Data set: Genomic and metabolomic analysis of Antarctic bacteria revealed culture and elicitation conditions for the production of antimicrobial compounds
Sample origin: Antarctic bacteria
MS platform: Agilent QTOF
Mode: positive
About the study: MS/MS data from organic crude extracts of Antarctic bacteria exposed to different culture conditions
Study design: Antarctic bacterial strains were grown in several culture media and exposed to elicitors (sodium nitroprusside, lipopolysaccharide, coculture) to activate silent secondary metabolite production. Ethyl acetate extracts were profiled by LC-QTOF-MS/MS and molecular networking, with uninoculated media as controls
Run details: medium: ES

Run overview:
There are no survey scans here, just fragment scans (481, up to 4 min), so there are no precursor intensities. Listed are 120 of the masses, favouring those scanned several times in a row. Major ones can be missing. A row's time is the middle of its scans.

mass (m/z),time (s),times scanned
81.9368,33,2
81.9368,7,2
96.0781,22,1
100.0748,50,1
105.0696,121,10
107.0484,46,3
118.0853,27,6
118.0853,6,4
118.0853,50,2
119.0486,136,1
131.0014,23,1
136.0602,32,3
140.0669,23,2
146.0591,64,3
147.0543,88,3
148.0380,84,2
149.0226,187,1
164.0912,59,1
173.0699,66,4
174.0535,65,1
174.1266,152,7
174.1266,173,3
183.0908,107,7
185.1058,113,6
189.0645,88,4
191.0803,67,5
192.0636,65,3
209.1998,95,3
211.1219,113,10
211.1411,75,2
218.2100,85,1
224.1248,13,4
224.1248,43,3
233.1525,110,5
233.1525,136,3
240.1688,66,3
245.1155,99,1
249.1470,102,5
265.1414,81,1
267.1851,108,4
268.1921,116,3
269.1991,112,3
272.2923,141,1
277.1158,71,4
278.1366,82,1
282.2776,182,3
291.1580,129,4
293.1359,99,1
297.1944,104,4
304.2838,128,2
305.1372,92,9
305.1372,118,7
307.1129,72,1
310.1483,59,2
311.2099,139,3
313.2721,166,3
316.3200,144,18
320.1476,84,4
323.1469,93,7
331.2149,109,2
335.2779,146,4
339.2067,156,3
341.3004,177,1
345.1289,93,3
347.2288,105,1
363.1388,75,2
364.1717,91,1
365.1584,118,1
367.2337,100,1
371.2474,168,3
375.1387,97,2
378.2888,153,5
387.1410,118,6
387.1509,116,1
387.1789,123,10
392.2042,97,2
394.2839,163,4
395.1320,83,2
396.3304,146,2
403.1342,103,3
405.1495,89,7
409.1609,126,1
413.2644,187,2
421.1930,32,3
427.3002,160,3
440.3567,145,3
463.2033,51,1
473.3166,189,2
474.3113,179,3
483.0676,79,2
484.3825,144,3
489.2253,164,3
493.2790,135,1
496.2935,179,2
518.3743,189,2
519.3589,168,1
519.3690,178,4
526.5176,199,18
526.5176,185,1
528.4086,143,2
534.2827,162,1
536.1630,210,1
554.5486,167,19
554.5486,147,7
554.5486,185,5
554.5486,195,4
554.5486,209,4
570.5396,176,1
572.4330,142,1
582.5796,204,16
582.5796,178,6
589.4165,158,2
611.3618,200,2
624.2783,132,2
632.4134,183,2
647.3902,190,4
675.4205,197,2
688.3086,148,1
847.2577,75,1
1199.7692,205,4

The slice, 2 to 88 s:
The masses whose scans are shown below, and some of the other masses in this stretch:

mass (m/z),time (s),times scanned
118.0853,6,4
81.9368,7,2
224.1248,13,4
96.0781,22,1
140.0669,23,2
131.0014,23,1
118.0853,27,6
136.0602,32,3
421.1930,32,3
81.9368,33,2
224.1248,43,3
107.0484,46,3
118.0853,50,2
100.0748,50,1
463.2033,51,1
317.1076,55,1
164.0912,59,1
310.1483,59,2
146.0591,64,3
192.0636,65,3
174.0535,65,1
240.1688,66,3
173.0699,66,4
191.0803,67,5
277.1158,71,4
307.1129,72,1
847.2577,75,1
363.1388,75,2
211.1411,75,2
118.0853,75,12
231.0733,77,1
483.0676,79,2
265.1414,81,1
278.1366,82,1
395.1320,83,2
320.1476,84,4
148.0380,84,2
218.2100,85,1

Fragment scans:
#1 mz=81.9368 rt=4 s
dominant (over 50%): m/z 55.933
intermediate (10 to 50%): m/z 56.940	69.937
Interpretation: Reads as inorganic or metal-containing ion.

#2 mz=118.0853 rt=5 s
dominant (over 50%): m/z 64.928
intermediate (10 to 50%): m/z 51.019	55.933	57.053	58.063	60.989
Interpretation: Composition C5H12NO2+; not identified further. A better scan would help confirm this. Some main peaks are unassigned, so the spectrum may be mixed.

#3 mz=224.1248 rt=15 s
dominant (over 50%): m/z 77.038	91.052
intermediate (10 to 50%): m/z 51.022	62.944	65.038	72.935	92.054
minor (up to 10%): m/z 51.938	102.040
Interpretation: Tentative composition C12H18NO3+. A better scan would help confirm this.
Peak formulas, by exact mass:
51.022: C4H3+
65.038: C5H5+
77.038: C6H5+
91.052: C7H7+

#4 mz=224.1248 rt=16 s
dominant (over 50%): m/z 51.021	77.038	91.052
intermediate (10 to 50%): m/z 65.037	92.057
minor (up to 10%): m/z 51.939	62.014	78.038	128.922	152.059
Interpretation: Tentative composition C12H18NO3+. A better scan would help confirm this.
Peak formulas, by exact mass:
51.021: C4H3+
65.037: C5H5+
77.038: C6H5+
91.052: C7H7+

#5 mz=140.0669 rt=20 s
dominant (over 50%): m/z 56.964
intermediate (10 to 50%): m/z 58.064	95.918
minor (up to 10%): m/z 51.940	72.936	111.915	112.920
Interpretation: Composition C5H11NNaO2+; not identified further. Another ion of the same compound would help confirm this. Some main peaks are unassigned, so the spectrum may be mixed.

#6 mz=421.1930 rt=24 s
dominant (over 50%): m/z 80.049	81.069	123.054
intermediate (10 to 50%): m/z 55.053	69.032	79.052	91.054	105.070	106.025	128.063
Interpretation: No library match. Formula: undetermined. Small ions: 105.070 C8H9+, 55.053 C4H7+.

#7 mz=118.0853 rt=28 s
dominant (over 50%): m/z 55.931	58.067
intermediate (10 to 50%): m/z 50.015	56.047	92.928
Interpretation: Tentative composition C5H12NO2+. Some main peaks are unassigned, so the spectrum may be mixed.

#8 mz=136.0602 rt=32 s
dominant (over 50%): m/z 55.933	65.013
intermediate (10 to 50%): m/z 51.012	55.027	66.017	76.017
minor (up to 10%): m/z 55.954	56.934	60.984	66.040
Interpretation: Tentative composition C5H6N5+. Some main peaks are unassigned, so the spectrum may be mixed.

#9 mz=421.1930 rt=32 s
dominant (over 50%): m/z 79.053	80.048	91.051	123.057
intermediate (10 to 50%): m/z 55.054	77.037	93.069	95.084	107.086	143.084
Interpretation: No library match. Formula: undetermined. Small ions: 107.086 C8H11+, 55.054 C4H7+.

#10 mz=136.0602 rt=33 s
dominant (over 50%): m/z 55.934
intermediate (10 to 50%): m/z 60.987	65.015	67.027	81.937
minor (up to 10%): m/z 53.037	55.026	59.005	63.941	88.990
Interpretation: Composition C5H6N5+; not identified further. A better scan would help confirm this. Some main peaks are unassigned, so the spectrum may be mixed.

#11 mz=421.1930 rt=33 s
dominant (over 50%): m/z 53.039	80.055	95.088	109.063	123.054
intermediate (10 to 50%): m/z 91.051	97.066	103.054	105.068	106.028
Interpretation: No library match. Formula: undetermined. Small ions: 53.039 C4H5+.

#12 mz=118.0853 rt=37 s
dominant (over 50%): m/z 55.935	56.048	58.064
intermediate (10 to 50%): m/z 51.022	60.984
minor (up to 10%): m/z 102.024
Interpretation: Composition C5H12NO2+; not identified further. A better scan would help confirm this. Some main peaks are unassigned, so the spectrum may be mixed.

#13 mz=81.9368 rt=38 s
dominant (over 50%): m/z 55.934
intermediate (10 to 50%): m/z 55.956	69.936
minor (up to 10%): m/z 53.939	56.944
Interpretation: Reads as inorganic or metal-containing ion.

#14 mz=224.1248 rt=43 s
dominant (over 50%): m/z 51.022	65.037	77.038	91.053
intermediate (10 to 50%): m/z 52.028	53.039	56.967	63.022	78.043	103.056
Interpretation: Tentative composition C12H18NO3+. A better scan would help confirm this.
Peak formulas, by exact mass:
51.022: C4H3+
53.039: C4H5+
63.022: C5H3+
65.037: C5H5+
77.038: C6H5+
91.053: C7H7+

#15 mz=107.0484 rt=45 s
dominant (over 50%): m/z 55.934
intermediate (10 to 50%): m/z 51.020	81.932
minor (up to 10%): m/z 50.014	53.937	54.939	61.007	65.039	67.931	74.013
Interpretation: Composition C7H7O+; not identified further. A better scan would help confirm this. Some main peaks are unassigned, so the spectrum may be mixed.

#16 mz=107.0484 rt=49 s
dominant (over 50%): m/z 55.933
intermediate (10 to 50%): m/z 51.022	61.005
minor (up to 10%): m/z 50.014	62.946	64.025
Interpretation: Composition C7H7O+; not identified further. A better scan would help confirm this. Some main peaks are unassigned, so the spectrum may be mixed.

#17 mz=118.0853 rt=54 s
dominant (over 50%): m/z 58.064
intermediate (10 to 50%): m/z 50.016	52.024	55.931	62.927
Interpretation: Tentative composition C5H12NO2+.
Peak formulas, by exact mass:
58.064: C3H8N+

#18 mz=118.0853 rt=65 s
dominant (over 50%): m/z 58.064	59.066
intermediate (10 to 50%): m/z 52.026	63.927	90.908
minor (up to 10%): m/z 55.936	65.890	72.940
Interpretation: Composition C5H12NO2+; not identified further. A better scan would help confirm this. Some main peaks are unassigned, so the spectrum may be mixed.

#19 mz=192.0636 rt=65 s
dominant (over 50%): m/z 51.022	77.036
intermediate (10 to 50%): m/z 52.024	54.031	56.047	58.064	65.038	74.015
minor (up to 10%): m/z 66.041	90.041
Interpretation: Composition C10H10NO3+; not identified further. A better scan would help confirm this.
Peak formulas, by exact mass:
51.022: C4H3+
65.038: C5H5+

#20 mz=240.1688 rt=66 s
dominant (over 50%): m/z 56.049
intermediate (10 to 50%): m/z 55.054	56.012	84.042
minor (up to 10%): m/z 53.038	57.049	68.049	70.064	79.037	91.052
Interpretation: Tentative composition C12H22N3O2+. A better scan would help confirm this.
Peak formulas, by exact mass:
53.038: C4H5+
55.054: C4H7+
56.012: C2H2NO+
56.049: C3H6N+
68.049: C4H6N+
70.064: C4H8N+
84.042: C4H6NO+
91.052: C2H7N2O2+

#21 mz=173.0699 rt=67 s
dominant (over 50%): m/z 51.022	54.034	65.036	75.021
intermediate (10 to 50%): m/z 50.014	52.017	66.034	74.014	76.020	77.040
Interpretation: Ion C10H9N2O+, likely [M+H]+ of C10H8N2O; structure open.
Peak formulas, by exact mass:
51.022: C4H3+
52.017: C3H2N+
54.034: C3H4N+
66.034: C4H4N+

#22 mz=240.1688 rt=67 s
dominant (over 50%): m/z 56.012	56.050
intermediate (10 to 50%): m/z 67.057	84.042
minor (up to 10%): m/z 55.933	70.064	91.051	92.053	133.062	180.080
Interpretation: Tentative composition C12H22N3O2+. A better scan would help confirm this.
Peak formulas, by exact mass:
56.012: C2H2NO+
56.050: C3H6N+
70.064: C4H8N+
91.051: C2H7N2O2+

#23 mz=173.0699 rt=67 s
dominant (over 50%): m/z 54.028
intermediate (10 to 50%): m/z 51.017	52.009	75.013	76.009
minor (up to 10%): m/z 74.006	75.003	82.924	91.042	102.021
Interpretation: Composition C10H9N2O+; not identified further. A better scan would help confirm this. Some main peaks are unassigned, so the spectrum may be mixed.

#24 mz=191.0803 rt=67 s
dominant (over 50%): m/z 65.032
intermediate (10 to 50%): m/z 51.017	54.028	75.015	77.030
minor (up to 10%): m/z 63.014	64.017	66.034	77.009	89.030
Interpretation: Composition C10H11N2O2+; not identified further. A better scan would help confirm this. Some main peaks are unassigned, so the spectrum may be mixed.

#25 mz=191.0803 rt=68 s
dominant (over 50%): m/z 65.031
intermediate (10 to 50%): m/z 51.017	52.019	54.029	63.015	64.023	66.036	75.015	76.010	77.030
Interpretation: Composition C10H11N2O2+; not identified further. A better scan would help confirm this. Some main peaks are unassigned, so the spectrum may be mixed.

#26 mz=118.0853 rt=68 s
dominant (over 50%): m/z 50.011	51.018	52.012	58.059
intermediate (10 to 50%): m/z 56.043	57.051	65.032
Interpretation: Tentative composition C5H12NO2+. A better scan would help confirm this. Some main peaks are unassigned, so the spectrum may be mixed.

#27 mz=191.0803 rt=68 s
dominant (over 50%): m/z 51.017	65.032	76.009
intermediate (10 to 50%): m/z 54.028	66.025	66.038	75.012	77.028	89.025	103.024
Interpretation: Composition C10H11N2O2+; not identified further. A better scan would help confirm this. Some main peaks are unassigned, so the spectrum may be mixed.

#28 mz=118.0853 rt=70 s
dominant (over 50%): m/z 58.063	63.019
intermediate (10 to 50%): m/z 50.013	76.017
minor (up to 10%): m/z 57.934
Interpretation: Tentative composition C5H12NO2+. Some main peaks are unassigned, so the spectrum may be mixed.

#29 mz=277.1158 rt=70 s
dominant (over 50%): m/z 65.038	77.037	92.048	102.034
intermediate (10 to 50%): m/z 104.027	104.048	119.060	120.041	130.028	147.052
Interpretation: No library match. Ranked ion formulas (unconfirmed): C14H17N2O4+, score 0.34.

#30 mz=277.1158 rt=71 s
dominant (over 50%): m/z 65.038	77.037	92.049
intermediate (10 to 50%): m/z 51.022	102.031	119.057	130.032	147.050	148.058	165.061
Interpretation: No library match. Formula: undetermined.

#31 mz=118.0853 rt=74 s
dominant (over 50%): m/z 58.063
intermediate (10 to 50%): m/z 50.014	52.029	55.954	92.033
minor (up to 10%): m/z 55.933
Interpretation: Composition C5H12NO2+; not identified further. A better scan would help confirm this.
Peak formulas, by exact mass:
58.063: C3H8N+

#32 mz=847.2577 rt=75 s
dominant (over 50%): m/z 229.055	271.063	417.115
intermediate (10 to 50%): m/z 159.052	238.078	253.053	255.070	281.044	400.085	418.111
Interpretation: Tentative composition C40H40N8NaO12+.

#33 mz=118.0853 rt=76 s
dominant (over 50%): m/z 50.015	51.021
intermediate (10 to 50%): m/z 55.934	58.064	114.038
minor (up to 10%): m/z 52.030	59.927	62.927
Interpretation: Tentative composition C5H12NO2+.
Peak formulas, by exact mass:
51.021: C4H3+
58.064: C3H8N+

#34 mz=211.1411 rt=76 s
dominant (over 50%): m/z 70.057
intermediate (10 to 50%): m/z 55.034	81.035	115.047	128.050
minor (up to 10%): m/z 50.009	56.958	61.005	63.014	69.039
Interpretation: Tentative composition C11H19N2O2+. A better scan would help confirm this. Some main peaks are unassigned, so the spectrum may be mixed.

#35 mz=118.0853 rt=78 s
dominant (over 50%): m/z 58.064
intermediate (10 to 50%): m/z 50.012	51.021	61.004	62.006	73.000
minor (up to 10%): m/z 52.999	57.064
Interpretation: Tentative composition C5H12NO2+.
Peak formulas, by exact mass:
51.021: C4H3+
58.064: C3H8N+

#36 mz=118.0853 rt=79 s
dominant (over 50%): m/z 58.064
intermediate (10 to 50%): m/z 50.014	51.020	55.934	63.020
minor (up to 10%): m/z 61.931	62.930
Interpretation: Composition C5H12NO2+; not identified further. A better scan would help confirm this.
Peak formulas, by exact mass:
58.064: C3H8N+

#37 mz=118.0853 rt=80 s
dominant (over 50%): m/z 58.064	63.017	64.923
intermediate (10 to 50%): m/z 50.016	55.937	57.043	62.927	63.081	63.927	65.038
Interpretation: Tentative composition C5H12NO2+. Some main peaks are unassigned, so the spectrum may be mixed.

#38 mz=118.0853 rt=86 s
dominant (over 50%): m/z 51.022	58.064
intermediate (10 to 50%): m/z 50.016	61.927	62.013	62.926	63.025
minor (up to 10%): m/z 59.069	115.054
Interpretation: Tentative composition C5H12NO2+.
Peak formulas, by exact mass:
51.022: C4H3+
58.064: C3H8N+

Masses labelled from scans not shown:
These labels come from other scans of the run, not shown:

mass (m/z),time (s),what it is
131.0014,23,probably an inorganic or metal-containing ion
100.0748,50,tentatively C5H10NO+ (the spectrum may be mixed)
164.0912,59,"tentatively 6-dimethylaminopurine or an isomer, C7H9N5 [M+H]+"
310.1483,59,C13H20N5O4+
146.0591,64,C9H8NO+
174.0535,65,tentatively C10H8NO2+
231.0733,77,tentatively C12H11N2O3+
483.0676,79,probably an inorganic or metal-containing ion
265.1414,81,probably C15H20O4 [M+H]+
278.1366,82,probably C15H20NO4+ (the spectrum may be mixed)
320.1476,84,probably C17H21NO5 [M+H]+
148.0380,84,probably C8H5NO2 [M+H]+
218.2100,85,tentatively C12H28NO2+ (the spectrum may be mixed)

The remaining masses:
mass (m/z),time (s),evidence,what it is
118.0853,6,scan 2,probably C5H12NO2+ (the spectrum may be mixed)
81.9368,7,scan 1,probably an inorganic or metal-containing ion
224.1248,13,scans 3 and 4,tentatively C12H18NO3+
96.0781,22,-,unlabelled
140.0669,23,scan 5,probably C5H11NNaO2+ (the spectrum may be mixed)
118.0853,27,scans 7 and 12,tentatively C5H12NO2+ (the spectrum may be mixed)
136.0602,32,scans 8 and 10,tentatively C5H6N5+ (the spectrum may be mixed)
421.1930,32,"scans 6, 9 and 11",unlabelled
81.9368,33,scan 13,probably an inorganic or metal-containing ion
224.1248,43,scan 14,tentatively C12H18NO3+
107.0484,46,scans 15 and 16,probably C7H7O+ (the spectrum may be mixed)
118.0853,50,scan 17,tentatively C5H12NO2+
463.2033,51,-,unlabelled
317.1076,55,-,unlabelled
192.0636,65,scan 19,probably C10H10NO3+
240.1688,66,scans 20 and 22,tentatively C12H22N3O2+
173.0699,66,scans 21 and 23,probably C10H8N2O [M+H]+
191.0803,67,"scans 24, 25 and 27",probably C10H11N2O2+ (the spectrum may be mixed)
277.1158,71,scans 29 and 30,unlabelled
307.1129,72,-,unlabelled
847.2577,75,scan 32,tentatively C40H40N8NaO12+
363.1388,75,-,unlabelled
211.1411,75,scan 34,tentatively C11H19N2O2+ (the spectrum may be mixed)
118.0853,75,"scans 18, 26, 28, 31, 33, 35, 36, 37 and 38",probably C5H12NO2+ (the spectrum may be mixed)
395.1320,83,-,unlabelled